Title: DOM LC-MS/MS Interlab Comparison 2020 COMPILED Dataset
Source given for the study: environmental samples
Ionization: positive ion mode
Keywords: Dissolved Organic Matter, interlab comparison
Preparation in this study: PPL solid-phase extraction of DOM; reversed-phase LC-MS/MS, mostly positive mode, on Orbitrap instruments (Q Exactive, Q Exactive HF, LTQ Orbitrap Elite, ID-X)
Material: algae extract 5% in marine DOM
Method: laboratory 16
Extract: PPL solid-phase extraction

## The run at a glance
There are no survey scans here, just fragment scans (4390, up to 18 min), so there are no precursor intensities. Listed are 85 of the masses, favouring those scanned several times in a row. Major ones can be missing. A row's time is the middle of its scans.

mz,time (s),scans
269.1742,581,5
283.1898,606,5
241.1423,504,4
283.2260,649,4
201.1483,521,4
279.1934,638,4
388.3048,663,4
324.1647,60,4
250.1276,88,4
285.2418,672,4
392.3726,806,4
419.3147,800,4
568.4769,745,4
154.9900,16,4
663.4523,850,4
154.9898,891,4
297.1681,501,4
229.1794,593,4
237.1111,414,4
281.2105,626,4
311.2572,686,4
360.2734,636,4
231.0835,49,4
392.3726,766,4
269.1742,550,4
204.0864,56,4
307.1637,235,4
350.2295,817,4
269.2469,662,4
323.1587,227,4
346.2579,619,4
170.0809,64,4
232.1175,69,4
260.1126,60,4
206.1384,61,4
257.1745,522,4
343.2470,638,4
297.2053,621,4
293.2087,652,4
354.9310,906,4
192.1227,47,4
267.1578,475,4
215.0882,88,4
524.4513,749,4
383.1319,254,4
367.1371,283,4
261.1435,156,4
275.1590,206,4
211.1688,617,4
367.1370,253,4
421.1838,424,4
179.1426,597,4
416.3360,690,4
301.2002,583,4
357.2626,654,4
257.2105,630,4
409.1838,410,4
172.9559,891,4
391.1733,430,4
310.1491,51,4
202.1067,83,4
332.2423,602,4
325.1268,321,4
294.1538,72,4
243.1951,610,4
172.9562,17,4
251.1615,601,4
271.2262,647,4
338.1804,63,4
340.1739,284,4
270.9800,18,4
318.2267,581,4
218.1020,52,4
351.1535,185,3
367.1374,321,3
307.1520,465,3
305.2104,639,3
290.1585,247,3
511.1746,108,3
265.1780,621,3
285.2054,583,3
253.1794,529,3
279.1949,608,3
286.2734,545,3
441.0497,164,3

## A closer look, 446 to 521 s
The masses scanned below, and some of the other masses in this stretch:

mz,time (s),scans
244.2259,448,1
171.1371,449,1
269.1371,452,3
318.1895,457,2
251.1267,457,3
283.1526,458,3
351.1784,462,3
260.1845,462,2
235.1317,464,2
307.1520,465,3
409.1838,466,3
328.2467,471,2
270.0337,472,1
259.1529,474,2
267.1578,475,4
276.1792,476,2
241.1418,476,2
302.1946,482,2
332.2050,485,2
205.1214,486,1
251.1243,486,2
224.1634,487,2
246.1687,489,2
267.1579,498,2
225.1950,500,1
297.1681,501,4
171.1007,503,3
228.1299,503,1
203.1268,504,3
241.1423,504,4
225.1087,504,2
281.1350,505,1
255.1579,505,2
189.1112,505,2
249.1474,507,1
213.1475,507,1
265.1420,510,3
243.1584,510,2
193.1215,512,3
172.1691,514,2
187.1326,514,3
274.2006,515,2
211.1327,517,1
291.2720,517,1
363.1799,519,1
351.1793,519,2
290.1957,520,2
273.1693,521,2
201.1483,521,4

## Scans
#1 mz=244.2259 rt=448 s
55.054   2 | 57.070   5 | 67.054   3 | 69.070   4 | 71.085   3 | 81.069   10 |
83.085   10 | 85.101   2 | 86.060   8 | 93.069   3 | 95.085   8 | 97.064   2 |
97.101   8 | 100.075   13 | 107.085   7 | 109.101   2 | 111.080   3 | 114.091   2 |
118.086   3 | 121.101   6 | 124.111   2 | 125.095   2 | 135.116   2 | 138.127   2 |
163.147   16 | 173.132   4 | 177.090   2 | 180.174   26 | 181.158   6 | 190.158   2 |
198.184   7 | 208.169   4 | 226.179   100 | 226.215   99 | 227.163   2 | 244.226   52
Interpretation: Likely formula C14H29NO2 ([M+H]+, ion C14H30NO2+). (p = 0.81).
Peak assignments:
  57.070 C4H9+
  81.069 C6H9+
  83.085 C6H11+
  86.060 C4H8NO+
  95.085 C7H11+
  97.101 C7H13+
  100.075 C5H10NO+
  107.085 C8H11+
  121.101 C9H13+
  163.147 C12H19+
  180.174 C12H22N+
  181.158 C12H21O+
  198.184 C12H24NO+
  226.215 C14H28NO+
  244.226 C14H30NO2+ precursor

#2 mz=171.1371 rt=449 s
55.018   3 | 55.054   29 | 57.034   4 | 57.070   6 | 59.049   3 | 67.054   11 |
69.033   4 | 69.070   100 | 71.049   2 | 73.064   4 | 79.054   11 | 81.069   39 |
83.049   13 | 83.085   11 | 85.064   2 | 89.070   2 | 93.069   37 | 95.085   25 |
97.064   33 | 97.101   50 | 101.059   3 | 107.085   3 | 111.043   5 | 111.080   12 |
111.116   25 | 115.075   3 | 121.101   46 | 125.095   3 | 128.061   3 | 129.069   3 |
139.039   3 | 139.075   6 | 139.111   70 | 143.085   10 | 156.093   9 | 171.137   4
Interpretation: Tentatively the lipid FA 9:1 methyl ester (C10H18O2, [M+H]+). (p = 0.52).
Peak assignments:
  55.054 C4H7+
  57.034 C3H5O+
  57.070 C4H9+
  67.054 C5H7+
  69.070 C5H9+
  79.054 C6H7+
  81.069 C6H9+
  83.049 C5H7O+
  83.085 C6H11+
  93.069 C7H9+
  95.085 C7H11+
  97.064 C6H9O+
  97.101 C7H13+
  111.080 C7H11O+
  111.116 C8H15+
  121.101 C9H13+
  139.111 C9H15O+
  171.137 C10H19O2+ precursor

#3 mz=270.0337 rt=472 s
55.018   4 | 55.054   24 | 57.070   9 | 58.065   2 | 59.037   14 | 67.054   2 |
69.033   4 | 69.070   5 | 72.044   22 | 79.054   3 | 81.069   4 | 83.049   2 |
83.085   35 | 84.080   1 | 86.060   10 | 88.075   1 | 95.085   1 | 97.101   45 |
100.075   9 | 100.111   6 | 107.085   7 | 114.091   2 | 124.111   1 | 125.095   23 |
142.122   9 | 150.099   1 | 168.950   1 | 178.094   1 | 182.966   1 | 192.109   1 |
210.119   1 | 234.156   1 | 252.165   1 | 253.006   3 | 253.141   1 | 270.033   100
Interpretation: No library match. Candidate ion formulas, none certain: C12H13ClNO2S+ 0.37. By mass alone: 72.044 C3H6NO+, 69.070 C5H9+, 69.033 C4H5O+, 67.054 C5H7+, 57.070 C4H9+, 55.054 C4H7+, 55.018 C3H3O+.

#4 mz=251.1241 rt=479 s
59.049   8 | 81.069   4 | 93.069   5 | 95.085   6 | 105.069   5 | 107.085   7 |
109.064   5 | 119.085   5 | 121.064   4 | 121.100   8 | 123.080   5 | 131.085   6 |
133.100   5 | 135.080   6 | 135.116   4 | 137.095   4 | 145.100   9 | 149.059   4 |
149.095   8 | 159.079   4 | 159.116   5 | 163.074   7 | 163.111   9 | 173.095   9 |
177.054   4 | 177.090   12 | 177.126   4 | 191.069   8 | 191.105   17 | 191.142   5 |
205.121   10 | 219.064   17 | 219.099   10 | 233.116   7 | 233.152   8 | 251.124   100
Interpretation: Likely formula C12H20O4 ([M+Na]+, ion C12H20NaO4+). A better scan would help confirm this. (p = 0.77).
Peak assignments:
  59.049 C3H7O+
  81.069 C6H9+
  93.069 C7H9+
  95.085 C7H11+
  105.069 C8H9+
  107.085 C8H11+
  109.064 C7H9O+
  119.085 C9H11+
  121.064 C8H9O+
  121.100 C9H13+
  123.080 C8H11O+
  131.085 C10H11+
  133.100 C10H13+
  135.080 C9H11O+
  135.116 C10H15+
  137.095 C9H13O+
  145.100 C11H13+
  149.059 C9H9O2+
  149.095 C10H13O+
  159.079 C11H11O+
  159.116 C12H15+
  163.074 C10H11O2+
  163.111 C11H15O+
  173.095 C12H13O+
  177.090 C11H13O2+
  177.126 C12H17O+
  191.105 C12H15O2+
  219.099 C11H16NaO3+
  251.124 C12H20NaO4+ precursor

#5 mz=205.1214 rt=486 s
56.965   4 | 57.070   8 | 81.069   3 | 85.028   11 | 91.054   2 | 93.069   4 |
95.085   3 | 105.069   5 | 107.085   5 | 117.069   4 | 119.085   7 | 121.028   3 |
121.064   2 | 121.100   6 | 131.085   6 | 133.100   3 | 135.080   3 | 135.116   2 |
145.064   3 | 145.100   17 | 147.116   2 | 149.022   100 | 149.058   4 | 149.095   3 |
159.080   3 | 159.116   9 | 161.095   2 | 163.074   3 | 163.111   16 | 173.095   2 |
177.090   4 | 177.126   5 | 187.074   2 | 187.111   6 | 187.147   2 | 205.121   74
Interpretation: Composition C13H17O2+; not identified further.

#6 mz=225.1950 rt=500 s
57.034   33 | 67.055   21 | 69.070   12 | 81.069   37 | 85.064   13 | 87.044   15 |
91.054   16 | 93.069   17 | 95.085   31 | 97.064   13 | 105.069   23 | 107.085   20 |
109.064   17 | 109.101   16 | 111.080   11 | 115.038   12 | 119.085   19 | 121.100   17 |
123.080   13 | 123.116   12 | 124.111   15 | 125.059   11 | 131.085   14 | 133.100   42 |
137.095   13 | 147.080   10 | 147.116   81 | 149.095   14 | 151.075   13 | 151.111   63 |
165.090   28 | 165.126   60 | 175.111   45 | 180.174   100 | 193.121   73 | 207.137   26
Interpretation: Tentatively Dicyclohexylurea, O=C(NC1CCCCC1)NC1CCCCC1 (C13H24N2O, [M+H]+). A better scan would help confirm this. (p = 0.65).
Candidates for C13H24N2O [M+H]+, with the chance of each:
  Dicyclohexylurea, O=C(NC1CCCCC1)NC1CCCCC1: 65%
  not listed: 35%
Peak assignments:
  57.034 C3H5O+
  67.055 C5H7+
  69.070 C5H9+
  81.069 C6H9+
  85.064 C5H9O+
  91.054 C7H7+
  93.069 C7H9+
  95.085 C7H11+
  97.064 C6H9O+
  105.069 C8H9+
  107.085 C8H11+
  109.064 C7H9O+
  109.101 C8H13+
  111.080 C7H11O+
  119.085 C9H11+
  121.100 C9H13+
  123.080 C8H11O+
  123.116 C9H15+
  124.111 C8H14N+
  133.100 C10H13+
  137.095 C9H13O+
  147.116 C11H15+
  151.111 C10H15O+
  165.126 C11H17O+
  180.174 C12H22N+

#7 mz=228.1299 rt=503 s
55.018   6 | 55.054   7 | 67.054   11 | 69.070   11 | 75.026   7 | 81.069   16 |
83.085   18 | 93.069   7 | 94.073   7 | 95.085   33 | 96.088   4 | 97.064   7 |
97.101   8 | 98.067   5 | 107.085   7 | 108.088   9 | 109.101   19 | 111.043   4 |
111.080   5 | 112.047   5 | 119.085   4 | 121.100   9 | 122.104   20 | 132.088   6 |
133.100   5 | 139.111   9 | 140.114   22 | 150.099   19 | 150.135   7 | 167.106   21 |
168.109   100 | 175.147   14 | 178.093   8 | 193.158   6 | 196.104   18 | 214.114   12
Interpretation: Composition C12H19O4+; not identified further. The selected precursor is its M+1 isotope peak.

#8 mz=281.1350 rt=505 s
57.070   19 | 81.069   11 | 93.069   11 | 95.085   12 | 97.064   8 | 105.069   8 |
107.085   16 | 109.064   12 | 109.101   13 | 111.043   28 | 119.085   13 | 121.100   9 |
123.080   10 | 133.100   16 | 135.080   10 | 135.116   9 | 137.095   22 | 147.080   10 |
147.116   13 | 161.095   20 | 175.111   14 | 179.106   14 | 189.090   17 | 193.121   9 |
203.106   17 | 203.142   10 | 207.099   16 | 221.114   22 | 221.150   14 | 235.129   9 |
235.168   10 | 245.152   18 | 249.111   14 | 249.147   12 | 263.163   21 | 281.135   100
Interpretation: Likely formula C13H22O5 ([M+Na]+, ion C13H22NaO5+). Another ion of the same compound would help confirm this. (p = 0.93).
Peak assignments:
  57.070 C4H9+
  81.069 C6H9+
  93.069 C7H9+
  95.085 C7H11+
  97.064 C6H9O+
  105.069 C8H9+
  107.085 C8H11+
  109.064 C7H9O+
  109.101 C8H13+
  111.043 C6H7O2+
  119.085 C9H11+
  121.100 C9H13+
  123.080 C8H11O+
  133.100 C10H13+
  135.080 C9H11O+
  135.116 C10H15+
  137.095 C9H13O+
  147.080 C10H11O+
  147.116 C11H15+
  161.095 C11H13O+
  175.111 C12H15O+
  179.106 C11H15O2+
  189.090 C12H13O2+
  193.121 C12H17O2+
  203.106 C13H15O2+
  207.099 C10H16NaO3+
  221.114 C11H18NaO3+
  235.129 C12H20NaO3+
  281.135 C13H22NaO5+ precursor

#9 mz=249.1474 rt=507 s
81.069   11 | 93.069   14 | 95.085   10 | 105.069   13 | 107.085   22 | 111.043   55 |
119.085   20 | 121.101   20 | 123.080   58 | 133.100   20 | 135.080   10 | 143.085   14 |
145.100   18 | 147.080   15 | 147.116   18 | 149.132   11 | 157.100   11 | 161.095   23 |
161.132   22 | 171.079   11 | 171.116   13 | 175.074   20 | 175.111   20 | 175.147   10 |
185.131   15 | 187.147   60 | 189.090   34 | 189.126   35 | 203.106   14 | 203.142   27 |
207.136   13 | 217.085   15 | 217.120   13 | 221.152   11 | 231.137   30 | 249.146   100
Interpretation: Composition C15H21O3+; not identified further. (p = 1.00).
Peak assignments:
  81.069 C6H9+
  93.069 C7H9+
  95.085 C7H11+
  105.069 C8H9+
  107.085 C8H11+
  111.043 C6H7O2+
  119.085 C9H11+
  121.101 C9H13+
  123.080 C8H11O+
  133.100 C10H13+
  135.080 C9H11O+
  143.085 C11H11+
  145.100 C11H13+
  147.080 C10H11O+
  147.116 C11H15+
  149.132 C11H17+
  157.100 C12H13+
  161.095 C11H13O+
  161.132 C12H17+
  171.079 C12H11O+
  171.116 C13H15+
  175.074 C11H11O2+
  175.111 C12H15O+
  175.147 C13H19+
  185.131 C14H17+
  187.147 C14H19+
  189.090 C12H13O2+
  189.126 C13H17O+
  203.106 C13H15O2+
  203.142 C14H19O+
  231.137 C15H19O2+
  249.146 C15H21O3+ precursor

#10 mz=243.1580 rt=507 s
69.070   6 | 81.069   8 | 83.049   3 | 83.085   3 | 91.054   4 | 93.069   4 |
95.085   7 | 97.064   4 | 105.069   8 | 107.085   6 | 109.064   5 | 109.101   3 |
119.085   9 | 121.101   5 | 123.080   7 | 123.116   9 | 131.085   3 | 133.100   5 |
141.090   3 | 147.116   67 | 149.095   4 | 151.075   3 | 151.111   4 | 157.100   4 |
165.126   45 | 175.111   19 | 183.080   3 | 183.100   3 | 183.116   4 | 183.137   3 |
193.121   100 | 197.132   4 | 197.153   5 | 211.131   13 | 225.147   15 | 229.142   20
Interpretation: Composition C13H23O4+; not identified further. (p = 1.00).
Peak assignments:
  69.070 C5H9+
  81.069 C6H9+
  95.085 C7H11+
  105.069 C8H9+
  107.085 C8H11+
  109.064 C7H9O+
  119.085 C9H11+
  121.101 C9H13+
  123.080 C8H11O+
  123.116 C9H15+
  133.100 C10H13+
  147.116 C11H15+
  165.126 C11H17O+
  175.111 C12H15O+
  193.121 C12H17O2+
  197.153 C12H21O2+
  211.131 C12H19O3+
  229.142 C12H21O4+

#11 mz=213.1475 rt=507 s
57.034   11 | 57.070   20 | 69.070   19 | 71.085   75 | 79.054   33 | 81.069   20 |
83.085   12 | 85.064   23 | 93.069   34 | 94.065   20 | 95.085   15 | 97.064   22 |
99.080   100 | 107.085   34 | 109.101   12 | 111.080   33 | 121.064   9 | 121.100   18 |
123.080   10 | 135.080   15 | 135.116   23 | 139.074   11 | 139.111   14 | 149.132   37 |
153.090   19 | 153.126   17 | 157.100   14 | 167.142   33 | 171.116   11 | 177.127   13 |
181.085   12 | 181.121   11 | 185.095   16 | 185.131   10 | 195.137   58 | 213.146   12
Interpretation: Composition C12H21O3+; not identified further. Possibly formed in the source. (p = 1.00).
Peak assignments:
  57.034 C3H5O+
  57.070 C4H9+
  69.070 C5H9+
  71.085 C5H11+
  79.054 C6H7+
  81.069 C6H9+
  83.085 C6H11+
  85.064 C5H9O+
  93.069 C7H9+
  95.085 C7H11+
  97.064 C6H9O+
  99.080 C6H11O+
  107.085 C8H11+
  109.101 C8H13+
  111.080 C7H11O+
  121.100 C9H13+
  123.080 C8H11O+
  135.080 C9H11O+
  135.116 C10H15+
  139.074 C8H11O2+
  139.111 C9H15O+
  149.132 C11H17+
  153.090 C9H13O2+
  153.126 C10H17O+
  167.142 C11H19O+
  177.127 C12H17O+
  181.121 C11H17O2+
  195.137 C12H19O2+
  213.146 C12H21O3+ precursor

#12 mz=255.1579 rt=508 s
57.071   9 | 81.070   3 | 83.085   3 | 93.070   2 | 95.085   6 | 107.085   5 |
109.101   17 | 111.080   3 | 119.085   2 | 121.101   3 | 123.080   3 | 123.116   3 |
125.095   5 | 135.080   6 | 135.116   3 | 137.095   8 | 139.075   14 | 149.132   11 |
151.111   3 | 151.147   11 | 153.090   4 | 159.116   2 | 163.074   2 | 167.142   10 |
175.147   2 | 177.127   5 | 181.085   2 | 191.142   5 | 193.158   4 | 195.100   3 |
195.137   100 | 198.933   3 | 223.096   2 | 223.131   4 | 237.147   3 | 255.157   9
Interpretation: Composition C14H23O4+; not identified further. (p = 0.99).
Peak assignments:
  95.085 C7H11+
  107.085 C8H11+
  109.101 C8H13+
  125.095 C8H13O+
  135.080 C9H11O+
  137.095 C9H13O+
  139.075 C8H11O2+
  149.132 C11H17+
  151.147 C11H19+
  167.142 C11H19O+
  177.127 C12H17O+
  191.142 C13H19O+
  193.158 C13H21O+
  195.137 C12H19O2+
  255.157 C14H23O4+ precursor

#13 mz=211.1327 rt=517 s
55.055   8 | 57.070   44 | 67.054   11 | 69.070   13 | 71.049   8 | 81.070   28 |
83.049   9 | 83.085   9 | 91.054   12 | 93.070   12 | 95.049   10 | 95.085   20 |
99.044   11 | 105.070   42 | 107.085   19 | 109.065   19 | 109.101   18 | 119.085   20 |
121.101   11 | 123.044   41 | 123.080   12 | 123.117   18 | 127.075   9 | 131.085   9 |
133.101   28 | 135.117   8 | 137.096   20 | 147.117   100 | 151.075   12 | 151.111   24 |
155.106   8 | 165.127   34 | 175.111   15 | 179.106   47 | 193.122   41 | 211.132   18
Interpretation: Composition C12H19O3+; not identified further. (p = 1.00).
Peak assignments:
  55.055 C4H7+
  57.070 C4H9+
  67.054 C5H7+
  69.070 C5H9+
  71.049 C4H7O+
  81.070 C6H9+
  83.049 C5H7O+
  83.085 C6H11+
  91.054 C7H7+
  93.070 C7H9+
  95.049 C6H7O+
  95.085 C7H11+
  99.044 C5H7O2+
  105.070 C8H9+
  107.085 C8H11+
  109.065 C7H9O+
  109.101 C8H13+
  119.085 C9H11+
  121.101 C9H13+
  123.044 C7H7O2+
  123.080 C8H11O+
  123.117 C9H15+
  127.075 C7H11O2+
  131.085 C10H11+
  133.101 C10H13+
  135.117 C10H15+
  137.096 C9H13O+
  147.117 C11H15+
  151.075 C9H11O2+
  151.111 C10H15O+
  155.106 C9H15O2+
  165.127 C11H17O+
  175.111 C12H15O+
  179.106 C11H15O2+
  193.122 C12H17O2+
  211.132 C12H19O3+ precursor

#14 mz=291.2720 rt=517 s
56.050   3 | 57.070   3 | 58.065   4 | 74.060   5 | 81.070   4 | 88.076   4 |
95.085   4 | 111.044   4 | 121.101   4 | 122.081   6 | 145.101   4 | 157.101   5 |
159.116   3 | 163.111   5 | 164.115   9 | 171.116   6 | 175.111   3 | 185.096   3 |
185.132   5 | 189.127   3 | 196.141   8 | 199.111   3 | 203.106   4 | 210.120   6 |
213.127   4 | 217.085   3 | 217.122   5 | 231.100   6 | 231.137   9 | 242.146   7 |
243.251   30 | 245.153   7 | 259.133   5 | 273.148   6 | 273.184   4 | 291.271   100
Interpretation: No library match. No confident formula. By mass alone: 88.076 C4H10NO+, 81.070 C6H9+, 74.060 C3H8NO+, 58.065 C3H8N+, 57.070 C4H9+, 56.050 C3H6N+.

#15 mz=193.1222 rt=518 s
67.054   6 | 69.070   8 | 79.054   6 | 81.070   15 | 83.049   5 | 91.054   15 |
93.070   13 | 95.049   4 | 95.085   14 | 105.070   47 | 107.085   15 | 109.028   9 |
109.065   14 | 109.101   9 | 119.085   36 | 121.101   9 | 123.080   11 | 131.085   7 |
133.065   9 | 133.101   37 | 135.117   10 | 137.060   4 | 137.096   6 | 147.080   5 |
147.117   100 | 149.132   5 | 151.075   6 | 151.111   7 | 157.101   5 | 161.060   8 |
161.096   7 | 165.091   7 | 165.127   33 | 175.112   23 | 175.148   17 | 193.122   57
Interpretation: Composition C12H17O2+; not identified further. (p = 1.00).
Peak assignments:
  67.054 C5H7+
  69.070 C5H9+
  79.054 C6H7+
  81.070 C6H9+
  83.049 C5H7O+
  91.054 C7H7+
  93.070 C7H9+
  95.049 C6H7O+
  95.085 C7H11+
  105.070 C8H9+
  107.085 C8H11+
  109.028 C6H5O2+
  109.065 C7H9O+
  109.101 C8H13+
  119.085 C9H11+
  121.101 C9H13+
  123.080 C8H11O+
  131.085 C10H11+
  133.065 C9H9O+
  133.101 C10H13+
  135.117 C10H15+
  137.060 C8H9O2+
  137.096 C9H13O+
  147.080 C10H11O+
  147.117 C11H15+
  149.132 C11H17+
  151.075 C9H11O2+
  151.111 C10H15O+
  157.101 C12H13+
  161.096 C11H13O+
  165.091 C10H13O2+
  165.127 C11H17O+
  175.112 C12H15O+
  193.122 C12H17O2+ precursor

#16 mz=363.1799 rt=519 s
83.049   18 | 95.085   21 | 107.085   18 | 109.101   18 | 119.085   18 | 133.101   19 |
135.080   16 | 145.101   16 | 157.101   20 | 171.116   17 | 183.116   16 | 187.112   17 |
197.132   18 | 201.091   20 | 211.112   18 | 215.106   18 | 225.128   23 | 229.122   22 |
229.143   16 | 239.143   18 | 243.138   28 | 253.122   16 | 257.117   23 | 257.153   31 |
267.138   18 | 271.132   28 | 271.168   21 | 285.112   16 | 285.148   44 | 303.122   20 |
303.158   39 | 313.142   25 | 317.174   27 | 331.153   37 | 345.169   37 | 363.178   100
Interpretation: Likely formula C20H26O6 ([M+H]+, ion C20H27O6+). (p = 0.88).
Peak assignments:
  83.049 C5H7O+
  95.085 C7H11+
  107.085 C8H11+
  109.101 C8H13+
  119.085 C9H11+
  133.101 C10H13+
  135.080 C9H11O+
  145.101 C11H13+
  157.101 C12H13+
  171.116 C13H15+
  183.116 C14H15+
  187.112 C13H15O+
  197.132 C15H17+
  211.112 C15H15O+
  215.106 C14H15O2+
  225.128 C16H17O+
  229.122 C15H17O2+
  229.143 C12H21O4+
  239.143 C17H19O+
  243.138 C16H19O2+
  253.122 C17H17O2+
  257.117 C16H17O3+
  257.153 C17H21O2+
  267.138 C18H19O2+
  271.132 C17H19O3+
  271.168 C18H23O2+
  285.112 C17H17O4+
  285.148 C18H21O3+
  303.122 C17H19O5+
  303.158 C18H23O4+
  313.142 C19H21O4+
  317.174 C19H25O4+
  331.153 C19H23O5+
  345.169 C20H25O5+
  363.178 C20H27O6+ precursor

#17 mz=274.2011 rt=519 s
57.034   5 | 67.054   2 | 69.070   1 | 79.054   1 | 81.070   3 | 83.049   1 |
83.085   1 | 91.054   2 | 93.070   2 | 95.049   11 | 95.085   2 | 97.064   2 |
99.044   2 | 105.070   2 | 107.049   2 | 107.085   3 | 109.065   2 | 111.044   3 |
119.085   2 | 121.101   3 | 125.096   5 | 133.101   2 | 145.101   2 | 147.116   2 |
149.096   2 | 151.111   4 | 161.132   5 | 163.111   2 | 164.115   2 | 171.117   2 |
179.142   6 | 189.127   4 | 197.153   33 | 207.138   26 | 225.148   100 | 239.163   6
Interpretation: Likely formula C14H24O4 ([M+NH4]+, ion C14H28NO4+). (p = 0.97).
Peak assignments:
  57.034 C3H5O+
  95.049 C6H7O+
  125.096 C8H13O+
  161.132 C12H17+
  179.142 C12H19O+
  197.153 C12H21O2+
  207.138 C13H19O2+
  225.148 C13H21O3+
  239.163 C14H23O3+

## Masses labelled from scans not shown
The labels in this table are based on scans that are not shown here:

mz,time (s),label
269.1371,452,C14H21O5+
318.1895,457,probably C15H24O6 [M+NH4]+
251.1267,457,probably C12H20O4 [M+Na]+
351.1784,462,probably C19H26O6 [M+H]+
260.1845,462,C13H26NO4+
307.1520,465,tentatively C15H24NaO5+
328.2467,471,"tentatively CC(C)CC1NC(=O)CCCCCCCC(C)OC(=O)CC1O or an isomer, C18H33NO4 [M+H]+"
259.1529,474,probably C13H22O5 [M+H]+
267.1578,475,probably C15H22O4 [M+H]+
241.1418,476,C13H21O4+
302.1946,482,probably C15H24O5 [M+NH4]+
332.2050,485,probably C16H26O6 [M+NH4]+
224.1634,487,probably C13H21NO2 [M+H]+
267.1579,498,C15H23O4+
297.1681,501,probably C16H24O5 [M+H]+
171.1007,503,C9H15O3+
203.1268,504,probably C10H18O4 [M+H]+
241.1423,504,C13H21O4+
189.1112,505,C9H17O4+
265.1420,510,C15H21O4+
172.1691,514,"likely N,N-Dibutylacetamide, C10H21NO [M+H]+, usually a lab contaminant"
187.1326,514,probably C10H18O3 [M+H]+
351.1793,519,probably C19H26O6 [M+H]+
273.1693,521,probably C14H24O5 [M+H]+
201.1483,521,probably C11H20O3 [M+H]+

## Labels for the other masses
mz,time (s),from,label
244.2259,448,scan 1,probably C14H29NO2 [M+H]+
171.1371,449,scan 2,"tentatively FA 9:1 methyl ester, C10H18O2 [M+H]+"
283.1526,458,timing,probably [M+H-H2O]+ of the molecule that gives 318.1895 (C15H24O6)
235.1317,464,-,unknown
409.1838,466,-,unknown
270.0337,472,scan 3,unknown
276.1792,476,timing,probably [M+NH4]+ of the molecule that gives 259.1529 (C13H22O5)
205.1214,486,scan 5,probably C13H17O2+
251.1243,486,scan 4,probably C12H20O4 [M+Na]+
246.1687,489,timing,probably [M+NH4]+ of the molecule that gives 251.1243 (C12H20O4)
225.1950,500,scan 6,"tentatively Dicyclohexylurea, C13H24N2O [M+H]+, usually a lab contaminant"
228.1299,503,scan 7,perhaps an isotope peak of C12H19O4+
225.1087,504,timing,probably [M+Na]+ of the molecule that gives 203.1268 (C10H18O4)
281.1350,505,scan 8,probably C13H22O5 [M+Na]+
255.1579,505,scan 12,C14H23O4+
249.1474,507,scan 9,C15H21O3+
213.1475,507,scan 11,C12H21O3+
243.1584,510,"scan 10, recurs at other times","C13H23O4+ (perhaps background, or a peak's tail)"
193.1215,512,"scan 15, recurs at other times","C12H17O2+ (perhaps background, or a peak's tail)"
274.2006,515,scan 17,probably C14H24O4 [M+NH4]+
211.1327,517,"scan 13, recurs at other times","C12H19O3+ (perhaps background, or a peak's tail)"
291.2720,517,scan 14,unknown
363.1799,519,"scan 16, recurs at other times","probably C20H26O6 [M+H]+ (perhaps background, or a peak's tail)"
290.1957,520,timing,probably [M+NH4]+ of the molecule that gives 273.1693 (C14H24O5)

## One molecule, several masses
- At 457 s, 2 masses probably come from one molecule, C15H24O6: 318.1895 [M+NH4]+ and 283.1526 [M+H-H2O]+.
- At 474 s, 2 masses probably come from one molecule, C13H22O5: 259.1529 [M+H]+ and 276.1792 [M+NH4]+.
- At 486 s, 2 masses probably come from one molecule, C12H20O4: 251.1243 [M+Na]+ and 246.1687 [M+NH4]+.
- At 504 s, 2 masses probably come from one molecule, C10H18O4: 203.1268 [M+H]+ and 225.1087 [M+Na]+.
- At 521 s, 2 masses probably come from one molecule, C14H24O5: 273.1693 [M+H]+ and 290.1957 [M+NH4]+.